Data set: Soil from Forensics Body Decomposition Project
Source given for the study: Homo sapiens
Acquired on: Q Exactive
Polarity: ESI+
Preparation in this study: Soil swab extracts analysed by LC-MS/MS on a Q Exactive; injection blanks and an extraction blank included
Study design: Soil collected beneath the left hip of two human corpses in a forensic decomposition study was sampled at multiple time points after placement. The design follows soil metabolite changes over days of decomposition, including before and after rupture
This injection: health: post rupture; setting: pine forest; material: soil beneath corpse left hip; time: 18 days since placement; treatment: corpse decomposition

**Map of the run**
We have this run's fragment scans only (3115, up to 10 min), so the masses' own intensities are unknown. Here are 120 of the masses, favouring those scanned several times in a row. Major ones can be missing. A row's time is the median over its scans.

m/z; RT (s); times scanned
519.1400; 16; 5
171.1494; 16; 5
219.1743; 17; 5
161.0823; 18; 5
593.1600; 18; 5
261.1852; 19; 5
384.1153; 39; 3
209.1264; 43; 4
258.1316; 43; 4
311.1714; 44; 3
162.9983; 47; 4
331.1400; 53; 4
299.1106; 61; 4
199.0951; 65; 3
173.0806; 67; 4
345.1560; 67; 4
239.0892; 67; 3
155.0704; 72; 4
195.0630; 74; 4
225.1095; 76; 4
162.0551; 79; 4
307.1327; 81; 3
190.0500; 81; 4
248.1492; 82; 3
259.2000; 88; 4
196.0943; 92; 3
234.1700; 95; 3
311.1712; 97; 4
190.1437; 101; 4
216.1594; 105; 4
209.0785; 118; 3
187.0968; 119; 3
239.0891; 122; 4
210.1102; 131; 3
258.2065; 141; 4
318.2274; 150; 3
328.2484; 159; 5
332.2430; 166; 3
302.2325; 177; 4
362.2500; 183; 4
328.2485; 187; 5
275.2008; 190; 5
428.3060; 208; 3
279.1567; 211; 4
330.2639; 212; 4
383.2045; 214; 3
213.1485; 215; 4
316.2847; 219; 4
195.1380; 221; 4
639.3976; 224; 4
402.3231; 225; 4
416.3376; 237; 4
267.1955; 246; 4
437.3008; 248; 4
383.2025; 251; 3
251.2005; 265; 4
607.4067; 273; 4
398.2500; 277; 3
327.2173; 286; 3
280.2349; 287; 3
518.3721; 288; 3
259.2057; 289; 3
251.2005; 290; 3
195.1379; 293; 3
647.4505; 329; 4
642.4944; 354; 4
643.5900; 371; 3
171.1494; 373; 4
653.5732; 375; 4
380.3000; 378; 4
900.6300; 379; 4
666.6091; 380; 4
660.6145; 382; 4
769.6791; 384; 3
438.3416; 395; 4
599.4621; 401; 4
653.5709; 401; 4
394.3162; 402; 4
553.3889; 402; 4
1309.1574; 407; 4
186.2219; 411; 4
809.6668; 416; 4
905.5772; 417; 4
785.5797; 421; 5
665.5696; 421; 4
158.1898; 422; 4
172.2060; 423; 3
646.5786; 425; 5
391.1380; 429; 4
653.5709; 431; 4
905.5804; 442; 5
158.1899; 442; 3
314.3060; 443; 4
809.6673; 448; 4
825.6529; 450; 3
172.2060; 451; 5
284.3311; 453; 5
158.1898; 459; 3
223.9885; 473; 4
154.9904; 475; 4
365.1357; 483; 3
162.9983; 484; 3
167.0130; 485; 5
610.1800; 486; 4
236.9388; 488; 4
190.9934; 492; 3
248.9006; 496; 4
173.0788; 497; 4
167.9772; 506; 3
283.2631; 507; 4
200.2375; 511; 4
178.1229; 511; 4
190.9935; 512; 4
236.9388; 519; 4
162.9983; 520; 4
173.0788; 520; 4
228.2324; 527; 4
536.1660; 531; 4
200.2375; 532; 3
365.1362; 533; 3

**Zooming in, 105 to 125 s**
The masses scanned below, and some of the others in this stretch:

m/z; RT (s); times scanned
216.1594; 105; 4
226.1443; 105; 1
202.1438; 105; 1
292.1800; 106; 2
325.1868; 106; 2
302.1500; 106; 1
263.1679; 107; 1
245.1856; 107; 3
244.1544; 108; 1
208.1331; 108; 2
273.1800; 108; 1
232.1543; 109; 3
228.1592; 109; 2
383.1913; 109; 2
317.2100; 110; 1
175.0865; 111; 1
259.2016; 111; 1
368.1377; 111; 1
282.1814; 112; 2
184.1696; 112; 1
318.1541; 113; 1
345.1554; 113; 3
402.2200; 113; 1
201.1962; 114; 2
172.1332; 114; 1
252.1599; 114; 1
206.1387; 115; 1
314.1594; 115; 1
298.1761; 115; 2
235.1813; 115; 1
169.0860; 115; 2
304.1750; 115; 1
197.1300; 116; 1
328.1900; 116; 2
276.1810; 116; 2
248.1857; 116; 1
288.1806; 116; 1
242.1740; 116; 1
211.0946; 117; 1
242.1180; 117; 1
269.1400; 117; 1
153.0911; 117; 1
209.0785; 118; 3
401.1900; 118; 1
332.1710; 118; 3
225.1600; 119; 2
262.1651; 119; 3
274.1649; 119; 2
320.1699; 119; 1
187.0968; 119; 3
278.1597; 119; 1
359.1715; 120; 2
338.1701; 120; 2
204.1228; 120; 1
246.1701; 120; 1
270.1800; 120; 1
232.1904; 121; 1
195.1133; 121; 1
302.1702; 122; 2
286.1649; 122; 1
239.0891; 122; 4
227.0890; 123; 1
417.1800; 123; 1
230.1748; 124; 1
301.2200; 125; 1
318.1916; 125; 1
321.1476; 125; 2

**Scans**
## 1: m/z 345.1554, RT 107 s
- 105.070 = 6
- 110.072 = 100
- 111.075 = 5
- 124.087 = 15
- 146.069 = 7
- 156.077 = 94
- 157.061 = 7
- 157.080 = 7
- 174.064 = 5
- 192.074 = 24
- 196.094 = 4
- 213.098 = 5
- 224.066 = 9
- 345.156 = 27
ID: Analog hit: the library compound | O=C(CCc1ccccc1)NC(Cc1cnc[nH]1)C(=O)O | [M+H]+ | delta +57.0215 | +C2H3NO. Formula C17H20N4O4, [M+H]+. The link is tentative.
Peak assignments: m/z 345.156 precursor; m/z 213.098 C8H13N4O3+; m/z 156.077 C6H10N3O2+; m/z 110.072 C5H8N3+; m/z 105.070 C8H9+

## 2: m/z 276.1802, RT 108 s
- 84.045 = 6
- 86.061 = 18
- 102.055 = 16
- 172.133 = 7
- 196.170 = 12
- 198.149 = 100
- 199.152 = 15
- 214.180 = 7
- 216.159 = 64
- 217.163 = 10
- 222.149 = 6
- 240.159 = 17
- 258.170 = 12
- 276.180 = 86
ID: C13H26NO5+; most likely C13H25NO5 as [M+H]+. No structure assigned. (p = 0.89).
Peak assignments: m/z 276.180 precursor; m/z 258.170 C13H24NO4+; m/z 240.159 C13H22NO3+; m/z 222.149 C13H20NO2+; m/z 216.159 C11H22NO3+; m/z 214.180 C12H24NO2+; m/z 198.149 C11H20NO2+; m/z 196.170 C12H22NO+; m/z 172.133 C9H18NO2+; m/z 102.055 C4H8NO2+; m/z 86.061 C4H8NO+; m/z 84.045 C4H6NO+

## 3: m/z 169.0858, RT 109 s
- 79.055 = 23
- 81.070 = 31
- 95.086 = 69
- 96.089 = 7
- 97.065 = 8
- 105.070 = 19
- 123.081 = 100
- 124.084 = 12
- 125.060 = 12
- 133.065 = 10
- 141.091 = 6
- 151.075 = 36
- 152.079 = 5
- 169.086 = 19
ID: The ion is C9H13O3+. (p = 1.00).
Peak assignments: m/z 169.086 precursor; m/z 151.075 C9H11O2+; m/z 141.091 C8H13O2+; m/z 133.065 C9H9O+; m/z 125.060 C7H9O2+; m/z 123.081 C8H11O+; m/z 105.070 C8H9+; m/z 97.065 C6H9O+; m/z 95.086 C7H11+; m/z 81.070 C6H9+; m/z 79.055 C6H7+

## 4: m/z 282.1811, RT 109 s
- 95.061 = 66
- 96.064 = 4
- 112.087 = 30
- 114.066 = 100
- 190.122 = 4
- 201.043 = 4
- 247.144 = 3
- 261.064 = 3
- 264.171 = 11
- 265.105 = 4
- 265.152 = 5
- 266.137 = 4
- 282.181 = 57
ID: C14H24N3O3+; most likely C14H23N3O3 as [M+H]+. No structure assigned. (p = 0.88). Likely class: Fatty Acyls.
Candidates for C14H23N3O3 [M+H]+, with the chance of each: O=C(O)CCCCCCCC(=O)NCCc1cnc[nH]1 (in silico) 0.15; something else 0.85
Peak assignments: m/z 282.181 precursor; m/z 264.171 C14H22N3O2+; m/z 190.122 C12H16NO+; m/z 114.066 C4H8N3O+; m/z 112.087 C5H10N3+; m/z 95.061 C5H7N2+

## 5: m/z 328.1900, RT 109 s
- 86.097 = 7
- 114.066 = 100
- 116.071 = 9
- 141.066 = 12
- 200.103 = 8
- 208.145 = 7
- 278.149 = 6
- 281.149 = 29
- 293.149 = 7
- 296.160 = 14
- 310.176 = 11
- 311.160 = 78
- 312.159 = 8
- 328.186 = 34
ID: Low-mass fragments fit 116.071 C5H10NO2+, 114.066 C4H8N3O+, 86.097 C5H12N+.

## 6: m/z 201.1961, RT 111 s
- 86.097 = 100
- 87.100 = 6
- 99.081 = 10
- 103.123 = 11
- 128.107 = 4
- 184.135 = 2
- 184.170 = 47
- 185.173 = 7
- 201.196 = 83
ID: C11H24N2O, [M+H]+, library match (level 2). SMILES CCCCCC(=O)NCCCCCN.
Peak assignments: m/z 201.196 precursor; m/z 184.170 C11H22NO+; m/z 128.107 C7H14NO+ from *CNC(=O)CCCCC; m/z 103.123 C5H15N2+ from *NCCCCCN; m/z 99.081 C6H11O+ from *C(=O)CCCCC; m/z 86.097 C5H12N+ from *CCCCCN

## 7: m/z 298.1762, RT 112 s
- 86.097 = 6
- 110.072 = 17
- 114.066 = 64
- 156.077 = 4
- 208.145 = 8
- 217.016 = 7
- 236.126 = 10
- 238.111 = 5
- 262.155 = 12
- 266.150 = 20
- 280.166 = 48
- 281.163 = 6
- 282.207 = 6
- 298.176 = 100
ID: Level 4: C14H23N3O4 | [M+H]+.
Peak assignments: m/z 298.176 precursor; m/z 280.166 C14H22N3O3+; m/z 266.150 C13H20N3O3+; m/z 262.155 C14H20N3O2+; m/z 208.145 C11H18N3O+; m/z 156.077 C6H10N3O2+; m/z 114.066 C4H8N3O+; m/z 110.072 C5H8N3+; m/z 86.097 C5H12N+

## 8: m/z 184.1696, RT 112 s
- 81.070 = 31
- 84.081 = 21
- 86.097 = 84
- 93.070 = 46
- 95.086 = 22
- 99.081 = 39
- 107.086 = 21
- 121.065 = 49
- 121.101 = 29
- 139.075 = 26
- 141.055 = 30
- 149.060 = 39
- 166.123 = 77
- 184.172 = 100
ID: Appears at about the same time as scan 6, and the two masses fit one molecule, C11H24N2O, as [M+H]+ there and [M+H-NH3]+ here. From this scan alone: Low-mass fragments fit 99.081 C6H11O+, 95.086 C7H11+, 86.097 C5H12N+, 84.081 C5H10N+, 81.070 C6H9+. Possible markers: 86.097 (leucine or isoleucine immonium), 84.081 (lysine or pipecolate immonium).

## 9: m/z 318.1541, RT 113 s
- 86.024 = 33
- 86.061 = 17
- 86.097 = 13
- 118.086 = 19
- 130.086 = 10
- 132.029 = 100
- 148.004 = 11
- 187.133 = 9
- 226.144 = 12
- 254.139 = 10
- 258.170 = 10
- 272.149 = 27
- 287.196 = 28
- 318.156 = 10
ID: C14H24NO7+; most likely C14H23NO7 as [M+H]+. No structure assigned. (p = 0.80). Likely class: Carboxylic acids and derivatives.
Peak assignments: m/z 318.156 precursor; m/z 272.149 C13H22NO5+; m/z 254.139 C13H20NO4+; m/z 226.144 C12H20NO3+; m/z 187.133 C10H19O3+; m/z 132.029 C4H6NO4+; m/z 130.086 C6H12NO2+; m/z 118.086 C5H12NO2+; m/z 86.097 C5H12N+; m/z 86.061 C4H8NO+; m/z 86.024 C3H4NO2+

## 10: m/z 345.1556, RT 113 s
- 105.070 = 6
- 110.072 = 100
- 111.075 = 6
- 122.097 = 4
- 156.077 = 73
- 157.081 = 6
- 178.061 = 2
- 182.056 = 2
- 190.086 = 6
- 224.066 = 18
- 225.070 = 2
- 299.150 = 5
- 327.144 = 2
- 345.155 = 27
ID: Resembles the [M+H]+ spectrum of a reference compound (O=C(CCc1ccccc1)NC(Cc1cnc[nH]1)C(=O)O, m/z 288.1343); the precursor differs by +C2H3NO. Formula C17H20N4O4, [M+H]+. Treat the relationship as a lead only.
Peak assignments: m/z 345.155 precursor; m/z 327.144 C17H19N4O3+; m/z 299.150 C16H19N4O2+; m/z 156.077 C6H10N3O2+; m/z 110.072 C5H8N3+; m/z 105.070 C8H9+

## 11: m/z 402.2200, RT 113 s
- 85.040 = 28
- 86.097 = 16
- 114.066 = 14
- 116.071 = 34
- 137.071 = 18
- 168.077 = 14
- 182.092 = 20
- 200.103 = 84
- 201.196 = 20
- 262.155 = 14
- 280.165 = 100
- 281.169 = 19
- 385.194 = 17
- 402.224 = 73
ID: Mass differences fit NH3 to 385.194. Low-mass fragments fit 168.077 C7H10N3O2+, 116.071 C5H10NO2+, 114.066 C4H8N3O+, 86.097 C5H12N+, 85.040 C3H5N2O+. Possible markers: 86.097 (leucine or isoleucine immonium).

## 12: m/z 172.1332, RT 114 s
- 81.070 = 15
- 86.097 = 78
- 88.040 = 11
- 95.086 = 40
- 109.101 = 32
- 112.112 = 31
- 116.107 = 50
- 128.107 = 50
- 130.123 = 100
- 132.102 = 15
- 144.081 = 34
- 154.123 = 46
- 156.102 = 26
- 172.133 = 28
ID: The ion is C9H18NO2+. May be an in-source fragment. (p = 0.96).
Peak assignments: m/z 172.133 precursor; m/z 156.102 C8H14NO2+; m/z 154.123 C9H16NO+; m/z 132.102 C6H14NO2+; m/z 130.123 C7H16NO+; m/z 128.107 C7H14NO+; m/z 116.107 C6H14NO+; m/z 112.112 C7H14N+; m/z 109.101 C8H13+; m/z 95.086 C7H11+; m/z 88.040 C3H6NO2+; m/z 86.097 C5H12N+; m/z 81.070 C6H9+

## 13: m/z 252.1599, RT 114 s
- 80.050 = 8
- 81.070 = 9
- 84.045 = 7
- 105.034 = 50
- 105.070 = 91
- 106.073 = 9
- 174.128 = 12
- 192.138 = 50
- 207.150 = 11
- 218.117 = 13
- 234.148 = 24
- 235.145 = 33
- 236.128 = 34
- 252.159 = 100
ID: The ion is C14H22NO3+. (p = 0.99).
Peak assignments: m/z 252.159 precursor; m/z 234.148 C14H20NO2+; m/z 218.117 C13H16NO2+; m/z 192.138 C12H18NO+; m/z 174.128 C12H16N+; m/z 105.070 C8H9+; m/z 105.034 C7H5O+; m/z 84.045 C4H6NO+; m/z 81.070 C6H9+; m/z 80.050 C5H6N+

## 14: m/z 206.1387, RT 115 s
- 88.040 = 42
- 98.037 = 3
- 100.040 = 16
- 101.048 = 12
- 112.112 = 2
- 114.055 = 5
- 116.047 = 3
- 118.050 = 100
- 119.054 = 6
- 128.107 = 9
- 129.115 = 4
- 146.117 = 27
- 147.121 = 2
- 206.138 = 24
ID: The ion is C9H20NO4+. (p = 0.99).
Peak assignments: m/z 206.138 precursor; m/z 146.117 C7H16NO2+; m/z 128.107 C7H14NO+; m/z 118.050 C4H8NO3+; m/z 100.040 C4H6NO2+; m/z 88.040 C3H6NO2+

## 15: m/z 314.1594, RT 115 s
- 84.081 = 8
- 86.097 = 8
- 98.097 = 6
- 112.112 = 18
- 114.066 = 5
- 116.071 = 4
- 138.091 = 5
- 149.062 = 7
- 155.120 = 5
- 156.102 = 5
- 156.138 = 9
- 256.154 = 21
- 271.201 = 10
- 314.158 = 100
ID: Low-mass fragments fit 156.102 C8H14NO2+, 138.091 C8H12NO+, 116.071 C5H10NO2+, 114.066 C4H8N3O+, 112.112 C7H14N+, 98.097 C6H12N+, 86.097 C5H12N+, 84.081 C5H10N+. Possible markers: 86.097 (leucine or isoleucine immonium), 84.081 (lysine or pipecolate immonium).

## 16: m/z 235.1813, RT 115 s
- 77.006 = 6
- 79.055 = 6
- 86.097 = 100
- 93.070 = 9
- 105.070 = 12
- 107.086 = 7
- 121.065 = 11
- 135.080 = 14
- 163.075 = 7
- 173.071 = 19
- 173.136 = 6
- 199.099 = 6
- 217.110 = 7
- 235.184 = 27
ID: C14H23N2O+; most likely C14H22N2O as [M+H]+. No structure assigned. A better scan would help confirm this. (p = 0.79).
Peak assignments: m/z 135.080 C9H11O+; m/z 121.065 C8H9O+; m/z 107.086 C8H11+; m/z 105.070 C8H9+; m/z 93.070 C7H9+; m/z 86.097 C5H12N+; m/z 79.055 C6H7+

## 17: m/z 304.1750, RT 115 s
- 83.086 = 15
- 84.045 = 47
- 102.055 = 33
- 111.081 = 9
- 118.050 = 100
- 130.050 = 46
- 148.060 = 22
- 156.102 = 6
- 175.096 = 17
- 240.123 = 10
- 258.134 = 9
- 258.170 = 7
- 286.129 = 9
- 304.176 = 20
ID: C14H26NO6+; most likely C14H25NO6 as [M+H]+. No structure assigned. (p = 0.84).
Peak assignments: m/z 304.176 precursor; m/z 258.170 C13H24NO4+; m/z 258.134 C12H20NO5+; m/z 240.123 C12H18NO4+; m/z 175.096 C8H15O4+; m/z 156.102 C8H14NO2+; m/z 148.060 C5H10NO4+; m/z 130.050 C5H8NO3+; m/z 118.050 C4H8NO3+; m/z 111.081 C7H11O+; m/z 102.055 C4H8NO2+; m/z 84.045 C4H6NO+; m/z 83.086 C6H11+

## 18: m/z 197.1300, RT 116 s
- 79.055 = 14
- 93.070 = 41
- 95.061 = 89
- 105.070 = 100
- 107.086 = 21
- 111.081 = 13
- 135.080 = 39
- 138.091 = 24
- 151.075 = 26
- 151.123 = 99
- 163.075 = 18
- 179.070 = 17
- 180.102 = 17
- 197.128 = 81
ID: Low-mass fragments fit 151.123 C9H15N2+, 135.080 C9H11O+, 111.081 C7H11O+, 107.086 C8H11+, 105.070 C8H9+, 95.061 C5H7N2+, 93.070 C7H9+, 79.055 C6H7+.

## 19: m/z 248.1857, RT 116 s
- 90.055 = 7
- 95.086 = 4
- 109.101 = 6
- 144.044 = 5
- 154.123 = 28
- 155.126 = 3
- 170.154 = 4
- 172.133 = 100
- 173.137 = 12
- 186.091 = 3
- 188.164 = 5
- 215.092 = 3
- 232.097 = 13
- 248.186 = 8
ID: The ion is C12H26NO4+. (p = 0.99).
Peak assignments: m/z 248.186 precursor; m/z 188.164 C10H22NO2+; m/z 172.133 C9H18NO2+; m/z 170.154 C10H20NO+; m/z 154.123 C9H16NO+; m/z 109.101 C8H13+; m/z 95.086 C7H11+; m/z 90.055 C3H8NO2+

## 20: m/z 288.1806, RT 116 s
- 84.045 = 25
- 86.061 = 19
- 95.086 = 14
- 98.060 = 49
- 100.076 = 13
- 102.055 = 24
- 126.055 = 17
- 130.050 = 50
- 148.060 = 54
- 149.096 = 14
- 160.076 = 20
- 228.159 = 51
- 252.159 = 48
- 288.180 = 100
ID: C14H26NO5+; most likely C14H25NO5 as [M+H]+. No structure assigned. (p = 0.96).
Peak assignments: m/z 288.180 precursor; m/z 252.159 C14H22NO3+; m/z 228.159 C12H22NO3+; m/z 149.096 C10H13O+; m/z 148.060 C5H10NO4+; m/z 130.050 C5H8NO3+; m/z 126.055 C6H8NO2+; m/z 102.055 C4H8NO2+; m/z 100.076 C5H10NO+; m/z 98.060 C5H8NO+; m/z 95.086 C7H11+; m/z 86.061 C4H8NO+; m/z 84.045 C4H6NO+

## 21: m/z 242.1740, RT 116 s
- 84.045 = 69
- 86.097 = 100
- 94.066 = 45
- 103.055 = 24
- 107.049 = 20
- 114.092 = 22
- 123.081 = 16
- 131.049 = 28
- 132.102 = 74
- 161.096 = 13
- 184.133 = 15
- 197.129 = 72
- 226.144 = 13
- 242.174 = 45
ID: Low-mass fragments fit 132.102 C6H14NO2+, 123.081 C8H11O+, 114.092 C6H12NO+, 94.066 C6H8N+, 86.097 C5H12N+, 84.045 C4H6NO+. Possible markers: 86.097 (leucine or isoleucine immonium), 84.045 (glutamate or glutamine fragment).

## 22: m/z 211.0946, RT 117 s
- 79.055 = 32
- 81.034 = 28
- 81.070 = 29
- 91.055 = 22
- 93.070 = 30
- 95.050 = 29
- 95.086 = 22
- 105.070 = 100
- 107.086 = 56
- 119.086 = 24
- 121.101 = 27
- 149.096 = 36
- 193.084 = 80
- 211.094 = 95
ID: Best ion formula, uncertain: C9H16NaO4+. This ion alone may not settle the call. (p = 0.80).
Peak assignments: m/z 211.094 precursor; m/z 193.084 C9H14NaO3+; m/z 119.086 C9H11+; m/z 107.086 C8H11+; m/z 105.070 C8H9+; m/z 95.086 C7H11+; m/z 95.050 C6H7O+; m/z 93.070 C7H9+; m/z 91.055 C7H7+; m/z 81.070 C6H9+; m/z 81.034 C5H5O+; m/z 79.055 C6H7+

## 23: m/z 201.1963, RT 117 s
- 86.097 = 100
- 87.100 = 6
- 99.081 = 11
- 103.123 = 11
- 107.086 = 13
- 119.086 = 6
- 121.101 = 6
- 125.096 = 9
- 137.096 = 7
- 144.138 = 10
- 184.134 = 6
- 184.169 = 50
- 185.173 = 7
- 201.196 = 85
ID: [M+H]+ of C11H24N2O; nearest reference CCCCCC(=O)NCCCCCN, or a close isomer.
Peak assignments: m/z 201.196 precursor; m/z 184.169 C11H22NO+; m/z 103.123 C5H15N2+; m/z 99.081 C6H11O+; m/z 86.097 C5H12N+

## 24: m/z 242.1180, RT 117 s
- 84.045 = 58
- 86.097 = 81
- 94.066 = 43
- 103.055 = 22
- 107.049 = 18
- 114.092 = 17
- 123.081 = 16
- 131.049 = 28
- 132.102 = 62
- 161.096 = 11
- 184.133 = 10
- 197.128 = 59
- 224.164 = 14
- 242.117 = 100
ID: Best ion formula, uncertain: C15H16NO2+.

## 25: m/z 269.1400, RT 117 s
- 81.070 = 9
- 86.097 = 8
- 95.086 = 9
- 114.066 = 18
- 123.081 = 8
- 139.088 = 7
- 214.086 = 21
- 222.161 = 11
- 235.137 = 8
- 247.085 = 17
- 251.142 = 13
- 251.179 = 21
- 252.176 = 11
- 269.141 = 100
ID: Low-mass fragments fit 123.081 C8H11O+, 95.086 C7H11+, 86.097 C5H12N+, 81.070 C6H9+. Possible markers: 86.097 (leucine or isoleucine immonium).

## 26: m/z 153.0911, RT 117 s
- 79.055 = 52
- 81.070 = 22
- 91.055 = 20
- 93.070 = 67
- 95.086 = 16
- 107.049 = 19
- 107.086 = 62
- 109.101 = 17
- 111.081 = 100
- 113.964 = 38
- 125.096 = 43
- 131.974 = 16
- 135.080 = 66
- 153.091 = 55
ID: The ion is C9H13O2+. (p = 1.00).
Peak assignments: m/z 153.091 precursor; m/z 135.080 C9H11O+; m/z 111.081 C7H11O+; m/z 109.101 C8H13+; m/z 107.086 C8H11+; m/z 107.049 C7H7O+; m/z 95.086 C7H11+; m/z 93.070 C7H9+; m/z 91.055 C7H7+; m/z 81.070 C6H9+; m/z 79.055 C6H7+

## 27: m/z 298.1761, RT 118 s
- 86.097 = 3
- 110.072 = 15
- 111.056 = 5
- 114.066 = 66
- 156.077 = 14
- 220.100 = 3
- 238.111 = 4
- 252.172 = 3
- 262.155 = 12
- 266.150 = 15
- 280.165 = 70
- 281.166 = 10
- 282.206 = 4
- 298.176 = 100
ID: C14H24N3O4+ fits the precursor's mass; [M+H]+ of C14H23N3O4. Structure not assigned.
Peak assignments: m/z 298.176 precursor; m/z 280.165 C14H22N3O3+; m/z 266.150 C13H20N3O3+; m/z 262.155 C14H20N3O2+; m/z 252.172 C13H22N3O2+; m/z 156.077 C6H10N3O2+; m/z 114.066 C4H8N3O+; m/z 111.056 C5H7N2O+; m/z 110.072 C5H8N3+; m/z 86.097 C5H12N+

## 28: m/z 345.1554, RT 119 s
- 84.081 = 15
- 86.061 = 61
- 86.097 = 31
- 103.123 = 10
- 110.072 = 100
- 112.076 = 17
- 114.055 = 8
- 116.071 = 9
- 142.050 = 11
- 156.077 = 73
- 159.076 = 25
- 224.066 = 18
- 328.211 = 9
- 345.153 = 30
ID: C17H21N4O4+; most likely C17H20N4O4 as [M+H]+. No structure assigned. (p = 0.82). Likely class: Carboxylic acids and derivatives.
Candidates for C17H20N4O4 [M+H]+, with the chance of each: CNC(=O)C(CC(=O)NC(Cc1cnc[nH]1)C(=O)O)c1ccccc1 (in silico) 0.05; CNC(=O)CC(C(=O)NC(Cc1cnc[nH]1)C(=O)O)c1ccccc1 (in silico) 0.03; O=C(CCc1ccccc1)NCC(=O)NC(Cc1cnc[nH]1)C(=O)O (in silico) 0.03; something else 0.89
Peak assignments: m/z 345.153 precursor; m/z 224.066 C9H10N3O4+; m/z 159.076 C6H11N2O3+; m/z 156.077 C6H10N3O2+; m/z 142.050 C6H8NO3+; m/z 116.071 C5H10NO2+; m/z 114.055 C5H8NO2+; m/z 110.072 C5H8N3+; m/z 103.123 C5H15N2+; m/z 86.097 C5H12N+; m/z 86.061 C4H8NO+; m/z 84.081 C5H10N+

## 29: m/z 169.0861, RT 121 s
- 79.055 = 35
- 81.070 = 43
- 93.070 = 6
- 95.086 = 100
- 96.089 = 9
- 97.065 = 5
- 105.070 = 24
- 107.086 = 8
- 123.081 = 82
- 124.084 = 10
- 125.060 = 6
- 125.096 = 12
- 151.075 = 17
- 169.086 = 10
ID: The ion is C9H13O3+. (p = 1.00).
Peak assignments: m/z 169.086 precursor; m/z 151.075 C9H11O2+; m/z 125.060 C7H9O2+; m/z 123.081 C8H11O+; m/z 107.086 C8H11+; m/z 105.070 C8H9+; m/z 97.065 C6H9O+; m/z 95.086 C7H11+; m/z 93.070 C7H9+; m/z 81.070 C6H9+; m/z 79.055 C6H7+

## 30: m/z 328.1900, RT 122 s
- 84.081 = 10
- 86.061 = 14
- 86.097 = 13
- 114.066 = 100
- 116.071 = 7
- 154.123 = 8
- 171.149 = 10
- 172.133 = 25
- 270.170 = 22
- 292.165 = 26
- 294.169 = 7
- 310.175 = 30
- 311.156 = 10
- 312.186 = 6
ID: Low-mass fragments fit 116.071 C5H10NO2+, 114.066 C4H8N3O+, 86.097 C5H12N+, 86.061 C4H8NO+, 84.081 C5H10N+. Formula candidates: C14H27N5O2P+, score 0.13.

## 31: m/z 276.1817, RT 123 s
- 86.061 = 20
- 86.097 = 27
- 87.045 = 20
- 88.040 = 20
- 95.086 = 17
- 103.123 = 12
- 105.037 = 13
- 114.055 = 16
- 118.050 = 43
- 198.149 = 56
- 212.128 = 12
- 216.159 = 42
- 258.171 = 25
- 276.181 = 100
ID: C13H26NO5+; most likely C13H25NO5 as [M+H]+. No structure assigned. A better scan would help confirm this. (p = 0.72).
Peak assignments: m/z 276.181 precursor; m/z 258.171 C13H24NO4+; m/z 216.159 C11H22NO3+; m/z 212.128 C11H18NO3+; m/z 198.149 C11H20NO2+; m/z 118.050 C4H8NO3+; m/z 114.055 C5H8NO2+; m/z 95.086 C7H11+; m/z 88.040 C3H6NO2+; m/z 87.045 C4H7O2+; m/z 86.097 C5H12N+; m/z 86.061 C4H8NO+

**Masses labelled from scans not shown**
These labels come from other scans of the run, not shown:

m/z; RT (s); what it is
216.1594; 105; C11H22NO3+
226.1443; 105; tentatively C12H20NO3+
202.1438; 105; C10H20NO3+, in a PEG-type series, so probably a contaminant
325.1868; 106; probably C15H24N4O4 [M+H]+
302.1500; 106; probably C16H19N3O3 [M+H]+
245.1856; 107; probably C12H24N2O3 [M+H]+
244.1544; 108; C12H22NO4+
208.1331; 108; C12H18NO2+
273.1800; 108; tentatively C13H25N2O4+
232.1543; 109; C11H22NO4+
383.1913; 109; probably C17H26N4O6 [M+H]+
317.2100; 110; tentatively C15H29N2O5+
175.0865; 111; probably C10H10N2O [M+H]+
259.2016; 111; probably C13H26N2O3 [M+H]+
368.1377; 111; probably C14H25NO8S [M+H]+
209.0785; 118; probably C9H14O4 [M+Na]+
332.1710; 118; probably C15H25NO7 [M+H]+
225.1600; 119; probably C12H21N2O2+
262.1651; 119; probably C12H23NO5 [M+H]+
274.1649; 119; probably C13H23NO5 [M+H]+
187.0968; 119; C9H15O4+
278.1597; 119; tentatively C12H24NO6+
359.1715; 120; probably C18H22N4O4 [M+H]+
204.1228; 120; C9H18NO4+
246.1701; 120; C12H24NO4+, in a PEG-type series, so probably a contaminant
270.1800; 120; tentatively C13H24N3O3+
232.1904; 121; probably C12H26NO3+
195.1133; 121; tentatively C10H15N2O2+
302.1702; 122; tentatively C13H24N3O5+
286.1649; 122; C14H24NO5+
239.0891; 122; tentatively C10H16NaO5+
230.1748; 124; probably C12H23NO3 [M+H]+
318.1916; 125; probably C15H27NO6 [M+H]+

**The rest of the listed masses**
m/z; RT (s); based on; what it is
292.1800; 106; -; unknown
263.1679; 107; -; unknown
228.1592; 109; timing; probably [M+H-NH3]+ of the molecule that gives 245.1856 (C12H24N2O3)
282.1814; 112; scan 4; probably C14H23N3O3 [M+H]+
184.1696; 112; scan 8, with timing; probably [M+H-NH3]+ of the molecule that gives 201.1962 (putatively CCCCCC(=O)NCCCCCN)
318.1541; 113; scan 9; probably C14H23NO7 [M+H]+
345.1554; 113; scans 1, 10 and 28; probably C17H20N4O4 [M+H]+
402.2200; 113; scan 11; unknown
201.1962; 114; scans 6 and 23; putatively CCCCCC(=O)NCCCCCN, C11H24N2O [M+H]+
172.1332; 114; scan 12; C9H18NO2+
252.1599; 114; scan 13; C14H22NO3+
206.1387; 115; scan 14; C9H20NO4+
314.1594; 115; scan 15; unknown
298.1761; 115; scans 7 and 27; probably C14H23N3O4 [M+H]+
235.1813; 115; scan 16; probably C14H22N2O [M+H]+
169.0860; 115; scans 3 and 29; C9H13O3+
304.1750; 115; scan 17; probably C14H25NO6 [M+H]+
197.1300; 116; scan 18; unknown
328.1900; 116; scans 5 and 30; unknown
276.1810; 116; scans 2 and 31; probably C13H25NO5 [M+H]+
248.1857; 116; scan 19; C12H26NO4+
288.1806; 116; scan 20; probably C14H25NO5 [M+H]+
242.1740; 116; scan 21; unknown
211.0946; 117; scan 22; tentatively C9H16NaO4+
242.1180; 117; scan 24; tentatively C15H16NO2+
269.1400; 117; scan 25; unknown
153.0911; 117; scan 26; C9H13O2+
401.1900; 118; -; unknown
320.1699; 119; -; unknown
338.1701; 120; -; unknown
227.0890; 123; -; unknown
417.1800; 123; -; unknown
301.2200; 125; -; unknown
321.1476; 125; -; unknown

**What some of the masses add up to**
- At 107 s, 2 masses probably come from one molecule, C12H24N2O3: 245.1856 [M+H]+ and 228.1592 [M+H-NH3]+.
- At 114 s, 2 masses probably come from one molecule, putatively CCCCCC(=O)NCCCCCN (C11H24N2O): 201.1962 [M+H]+ and 184.1696 [M+H-NH3]+.